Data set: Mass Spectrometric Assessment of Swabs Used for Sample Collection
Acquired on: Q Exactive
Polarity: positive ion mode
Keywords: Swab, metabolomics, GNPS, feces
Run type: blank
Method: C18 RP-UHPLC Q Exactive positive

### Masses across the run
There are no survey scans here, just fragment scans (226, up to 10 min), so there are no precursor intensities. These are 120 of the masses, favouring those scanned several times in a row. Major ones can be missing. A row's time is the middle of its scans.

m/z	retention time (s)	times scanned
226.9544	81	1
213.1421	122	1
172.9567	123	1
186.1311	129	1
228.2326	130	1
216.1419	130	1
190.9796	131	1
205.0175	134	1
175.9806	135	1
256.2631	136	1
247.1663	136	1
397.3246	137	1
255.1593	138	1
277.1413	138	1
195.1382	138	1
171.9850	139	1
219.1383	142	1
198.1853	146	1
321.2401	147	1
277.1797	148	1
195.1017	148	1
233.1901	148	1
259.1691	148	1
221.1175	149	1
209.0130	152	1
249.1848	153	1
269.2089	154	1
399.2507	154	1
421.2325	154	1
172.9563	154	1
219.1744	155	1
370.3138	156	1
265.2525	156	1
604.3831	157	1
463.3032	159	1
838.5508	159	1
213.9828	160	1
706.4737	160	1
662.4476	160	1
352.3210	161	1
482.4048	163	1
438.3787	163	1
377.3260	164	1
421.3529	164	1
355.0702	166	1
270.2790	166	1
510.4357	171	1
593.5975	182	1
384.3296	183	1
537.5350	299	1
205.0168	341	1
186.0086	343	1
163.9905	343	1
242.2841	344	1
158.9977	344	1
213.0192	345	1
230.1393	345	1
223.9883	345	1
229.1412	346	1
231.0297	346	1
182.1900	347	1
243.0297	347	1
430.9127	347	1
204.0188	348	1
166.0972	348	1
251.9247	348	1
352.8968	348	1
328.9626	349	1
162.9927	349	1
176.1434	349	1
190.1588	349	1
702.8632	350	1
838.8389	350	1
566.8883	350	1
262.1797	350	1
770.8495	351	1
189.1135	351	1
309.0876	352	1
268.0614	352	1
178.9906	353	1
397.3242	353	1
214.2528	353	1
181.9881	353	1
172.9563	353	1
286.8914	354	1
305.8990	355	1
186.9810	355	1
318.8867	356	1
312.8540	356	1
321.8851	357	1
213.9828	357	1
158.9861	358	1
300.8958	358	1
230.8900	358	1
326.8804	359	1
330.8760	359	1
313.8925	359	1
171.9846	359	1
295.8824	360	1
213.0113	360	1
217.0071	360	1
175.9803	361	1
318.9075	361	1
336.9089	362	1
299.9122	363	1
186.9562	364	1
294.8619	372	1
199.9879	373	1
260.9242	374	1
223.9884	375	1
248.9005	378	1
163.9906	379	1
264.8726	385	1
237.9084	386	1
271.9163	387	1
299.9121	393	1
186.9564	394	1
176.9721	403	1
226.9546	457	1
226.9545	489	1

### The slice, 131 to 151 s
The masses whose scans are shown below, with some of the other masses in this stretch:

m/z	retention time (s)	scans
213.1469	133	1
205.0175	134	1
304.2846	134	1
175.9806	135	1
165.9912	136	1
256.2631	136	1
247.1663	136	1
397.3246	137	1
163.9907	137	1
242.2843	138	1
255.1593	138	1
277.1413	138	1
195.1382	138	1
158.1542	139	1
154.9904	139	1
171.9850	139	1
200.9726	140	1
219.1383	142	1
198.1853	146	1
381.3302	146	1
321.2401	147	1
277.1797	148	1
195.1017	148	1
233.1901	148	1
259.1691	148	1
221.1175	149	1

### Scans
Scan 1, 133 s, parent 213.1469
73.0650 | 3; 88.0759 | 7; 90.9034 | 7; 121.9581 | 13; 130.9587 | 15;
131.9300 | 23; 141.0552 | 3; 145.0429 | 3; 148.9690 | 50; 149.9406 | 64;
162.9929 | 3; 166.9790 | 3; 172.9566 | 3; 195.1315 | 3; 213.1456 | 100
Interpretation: Likely inorganic or metal-containing ion. A better scan would help confirm this. Estimated probability 0.78.

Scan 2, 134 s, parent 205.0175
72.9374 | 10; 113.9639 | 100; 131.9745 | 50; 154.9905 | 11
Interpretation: Likely inorganic or metal-containing ion. Estimated probability 0.80.

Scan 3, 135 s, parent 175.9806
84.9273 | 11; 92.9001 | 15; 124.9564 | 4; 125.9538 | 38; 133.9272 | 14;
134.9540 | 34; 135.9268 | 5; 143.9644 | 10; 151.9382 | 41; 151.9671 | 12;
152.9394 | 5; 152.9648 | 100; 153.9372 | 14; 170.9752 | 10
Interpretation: Likely inorganic or metal-containing ion. Estimated probability 0.80.

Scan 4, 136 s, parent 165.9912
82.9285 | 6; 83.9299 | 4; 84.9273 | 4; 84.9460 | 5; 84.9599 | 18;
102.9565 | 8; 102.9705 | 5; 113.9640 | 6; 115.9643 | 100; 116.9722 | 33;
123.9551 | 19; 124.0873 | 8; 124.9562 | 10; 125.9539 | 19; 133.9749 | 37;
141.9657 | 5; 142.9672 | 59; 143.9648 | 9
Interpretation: Likely inorganic or metal-containing ion. Estimated probability 0.80.

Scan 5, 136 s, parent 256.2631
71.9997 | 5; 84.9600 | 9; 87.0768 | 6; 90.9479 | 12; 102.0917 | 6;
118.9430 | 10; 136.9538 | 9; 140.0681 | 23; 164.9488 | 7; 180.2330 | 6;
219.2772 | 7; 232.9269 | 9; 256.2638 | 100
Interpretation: Best ion formula, uncertain: C16H34NO+. The call may need more than this one scan.

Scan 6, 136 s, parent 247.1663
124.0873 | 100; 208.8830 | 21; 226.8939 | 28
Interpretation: Best ion formula, uncertain: C12H19N6+. This ion alone may not settle the call. Estimated probability 0.72.
Annotated peaks:
124.0873: C6H10N3+

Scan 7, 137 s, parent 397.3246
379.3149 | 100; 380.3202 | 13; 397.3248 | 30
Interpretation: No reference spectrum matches. Tentative formulas, best first: C23H45N2OS+, score 0.35. Losses from the precursor: H2O to 379.3149.

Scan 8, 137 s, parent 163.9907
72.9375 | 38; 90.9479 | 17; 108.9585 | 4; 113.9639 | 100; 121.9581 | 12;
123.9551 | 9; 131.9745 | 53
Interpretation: Likely inorganic or metal-containing ion. Estimated probability 0.80.

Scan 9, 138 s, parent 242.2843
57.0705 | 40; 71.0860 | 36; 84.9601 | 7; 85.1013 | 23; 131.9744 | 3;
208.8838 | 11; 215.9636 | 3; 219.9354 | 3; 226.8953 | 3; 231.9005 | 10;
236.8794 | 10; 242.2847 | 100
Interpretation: Composition C16H36N+; not identified further. Estimated probability 1.00. Likely class: Organonitrogen compounds.
Annotated peaks:
57.0705: C4H9+
71.0860: C5H11+
85.1013: C6H13+
242.2847: C16H36N+ (precursor)

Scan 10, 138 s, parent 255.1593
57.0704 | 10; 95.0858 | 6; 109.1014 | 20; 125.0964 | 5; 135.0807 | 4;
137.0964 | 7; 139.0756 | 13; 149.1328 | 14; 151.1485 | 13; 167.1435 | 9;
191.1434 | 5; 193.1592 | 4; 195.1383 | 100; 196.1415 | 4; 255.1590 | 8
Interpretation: Composition C14H23O4+; not identified further. Estimated probability 0.99.
Annotated peaks:
57.0704: C4H9+
95.0858: C7H11+
109.1014: C8H13+
125.0964: C8H13O+
135.0807: C9H11O+
137.0964: C9H13O+
139.0756: C8H11O2+
149.1328: C11H17+
151.1485: C11H19+
167.1435: C11H19O+ (loss of C3H4O3)
191.1434: C13H19O+ (loss of CH2O2 + H2O)
193.1592: C13H21O+ (loss of CH2O3)
195.1383: C12H19O2+ (loss of C2H4O2)
255.1590: C14H23O4+ (precursor)

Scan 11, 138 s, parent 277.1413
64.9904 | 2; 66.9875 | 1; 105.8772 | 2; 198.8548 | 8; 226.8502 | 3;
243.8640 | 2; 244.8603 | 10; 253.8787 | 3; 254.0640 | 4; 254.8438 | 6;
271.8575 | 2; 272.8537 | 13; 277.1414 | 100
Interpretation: Composition C14H22NaO4+; not identified further. This ion alone may not settle the call.

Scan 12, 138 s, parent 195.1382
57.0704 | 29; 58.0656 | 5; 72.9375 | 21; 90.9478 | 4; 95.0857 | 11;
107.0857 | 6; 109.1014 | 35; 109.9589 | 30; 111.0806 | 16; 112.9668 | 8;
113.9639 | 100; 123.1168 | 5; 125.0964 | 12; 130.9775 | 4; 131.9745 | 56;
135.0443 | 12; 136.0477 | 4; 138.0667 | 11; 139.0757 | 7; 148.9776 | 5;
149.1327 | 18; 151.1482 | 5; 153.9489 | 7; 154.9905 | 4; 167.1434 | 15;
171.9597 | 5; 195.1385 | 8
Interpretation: Best ion formula, uncertain: C12H19O2+. Much of the strong signal is not assigned to this ion.

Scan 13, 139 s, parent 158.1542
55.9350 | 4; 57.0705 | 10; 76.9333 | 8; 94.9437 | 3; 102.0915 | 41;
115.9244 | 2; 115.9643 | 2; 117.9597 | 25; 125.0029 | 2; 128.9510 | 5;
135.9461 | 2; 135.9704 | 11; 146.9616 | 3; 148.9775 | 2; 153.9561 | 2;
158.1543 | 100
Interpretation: Ion C9H20NO+, likely [M+H]+ of C9H19NO; structure open. Estimated probability 0.93.
Annotated peaks:
57.0705: C4H9+
102.0915: C5H12NO+ (loss of C4H8)
158.1543: C9H20NO+ (precursor)

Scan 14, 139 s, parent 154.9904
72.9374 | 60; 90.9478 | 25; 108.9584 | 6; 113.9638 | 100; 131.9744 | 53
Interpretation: Likely inorganic or metal-containing ion. Estimated probability 0.80.

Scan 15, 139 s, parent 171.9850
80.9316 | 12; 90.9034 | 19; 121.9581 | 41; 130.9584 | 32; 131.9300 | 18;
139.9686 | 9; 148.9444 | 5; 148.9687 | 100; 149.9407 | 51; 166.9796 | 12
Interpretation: Likely inorganic or metal-containing ion. Estimated probability 0.80.

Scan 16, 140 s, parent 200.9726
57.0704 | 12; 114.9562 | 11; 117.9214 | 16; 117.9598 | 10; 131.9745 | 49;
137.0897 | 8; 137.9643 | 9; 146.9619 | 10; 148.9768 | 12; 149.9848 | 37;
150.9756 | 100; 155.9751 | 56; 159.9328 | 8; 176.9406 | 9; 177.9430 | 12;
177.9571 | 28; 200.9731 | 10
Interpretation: Likely inorganic or metal-containing ion. Estimated probability 0.65.

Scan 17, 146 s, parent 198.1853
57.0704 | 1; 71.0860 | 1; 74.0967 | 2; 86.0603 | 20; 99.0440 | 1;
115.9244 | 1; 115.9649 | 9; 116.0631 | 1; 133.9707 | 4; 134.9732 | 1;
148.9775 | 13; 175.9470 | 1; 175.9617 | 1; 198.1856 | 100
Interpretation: Ion C12H24NO+, likely [M+H]+ of C12H23NO; structure open.

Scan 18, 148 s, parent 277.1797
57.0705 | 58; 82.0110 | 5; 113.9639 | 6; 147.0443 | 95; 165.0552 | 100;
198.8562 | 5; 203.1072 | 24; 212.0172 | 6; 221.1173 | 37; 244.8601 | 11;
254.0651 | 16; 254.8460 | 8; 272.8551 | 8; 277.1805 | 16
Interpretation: Tentatively 3,5-Di-tert-butyl-4-hydroxycinnamic acid, (E)-, CC(C)(C)c1cc(C=CC(=O)O)cc(C(C)(C)C)c1O or a related isomer (C17H24O3, [M+H]+). Estimated probability 0.52. Likely class: Cinnamic acids and derivatives.
Ranked candidates for C17H24O3 [M+H]+:
3,5-Di-tert-butyl-4-hydroxycinnamic acid, (E)-, CC(C)(C)c1cc(C=CC(=O)O)cc(C(C)(C)C)c1O 0.41
6,8-ditert-butyl-2-hydroxy-2,3-dihydrochromen-4-one, CC(C)(C)c1cc2c(c(C(C)(C)C)c1)OC(O)CC2=O 0.04
none of these 0.55
Annotated peaks:
57.0705: C4H9+
147.0443: C9H7O2+
165.0552: C9H9O3+
203.1072: C13H15O2+ (loss of C4H10O)
221.1173: C13H17O3+ (loss of C4H8)
277.1805: C17H25O3+ (precursor)

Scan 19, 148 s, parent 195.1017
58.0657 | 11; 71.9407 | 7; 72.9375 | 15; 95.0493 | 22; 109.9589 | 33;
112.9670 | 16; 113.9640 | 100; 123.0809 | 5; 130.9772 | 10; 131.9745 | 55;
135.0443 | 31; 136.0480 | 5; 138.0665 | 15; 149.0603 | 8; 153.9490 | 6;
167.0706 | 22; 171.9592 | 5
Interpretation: Best ion formula, uncertain: C11H15O3+. Much of the strong signal is not assigned to this ion.

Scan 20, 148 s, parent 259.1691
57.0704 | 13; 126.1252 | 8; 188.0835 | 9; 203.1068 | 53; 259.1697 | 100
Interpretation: Composition C17H23O2+; not identified further. Estimated probability 0.99.
Annotated peaks:
57.0704: C4H9+
188.0835: C12H12O2+•
203.1068: C13H15O2+ (loss of C4H8)
259.1697: C17H23O2+ (precursor)

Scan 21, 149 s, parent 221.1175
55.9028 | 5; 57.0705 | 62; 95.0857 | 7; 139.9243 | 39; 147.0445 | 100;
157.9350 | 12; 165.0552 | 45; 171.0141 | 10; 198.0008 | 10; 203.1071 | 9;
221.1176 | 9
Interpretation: Composition C13H17O3+; not identified further. Estimated probability 1.00. Likely class: Cinnamic acids and derivatives.
Annotated peaks:
57.0705: C4H9+
95.0857: C7H11+
147.0445: C9H7O2+ (loss of C4H10O)
165.0552: C9H9O3+ (loss of C4H8)
203.1071: C13H15O2+ (loss of H2O)
221.1176: C13H17O3+ (precursor)

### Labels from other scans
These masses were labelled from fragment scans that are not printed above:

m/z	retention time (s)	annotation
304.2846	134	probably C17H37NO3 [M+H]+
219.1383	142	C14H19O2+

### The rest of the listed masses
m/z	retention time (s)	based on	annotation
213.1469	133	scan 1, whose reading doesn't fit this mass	unknown
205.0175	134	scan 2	probably an inorganic or metal-containing ion
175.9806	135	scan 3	probably an inorganic or metal-containing ion
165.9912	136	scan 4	probably an inorganic or metal-containing ion
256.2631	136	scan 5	tentatively C16H34NO+
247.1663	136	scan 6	tentatively C12H19N6+
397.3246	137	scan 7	unknown
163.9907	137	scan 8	probably an inorganic or metal-containing ion
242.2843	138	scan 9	C16H36N+
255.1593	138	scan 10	C14H23O4+
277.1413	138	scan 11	probably C14H22NaO4+
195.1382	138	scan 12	tentatively C12H19O2+ (the spectrum may be mixed)
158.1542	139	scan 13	probably C9H19NO [M+H]+
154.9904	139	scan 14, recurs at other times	probably an inorganic or metal-containing ion (perhaps background, or a peak's tail)
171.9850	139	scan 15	probably an inorganic or metal-containing ion
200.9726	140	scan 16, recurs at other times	probably an inorganic or metal-containing ion (perhaps background, or a peak's tail)
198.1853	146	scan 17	probably C12H23NO [M+H]+
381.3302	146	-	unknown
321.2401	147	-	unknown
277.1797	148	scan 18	tentatively 3,5-Di-tert-butyl-4-hydroxycinnamic acid, (E)- or an isomer, C17H24O3 [M+H]+, usually a lab contaminant
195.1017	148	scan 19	tentatively C11H15O3+ (the spectrum may be mixed)
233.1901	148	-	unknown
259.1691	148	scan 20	C17H23O2+
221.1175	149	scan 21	C13H17O3+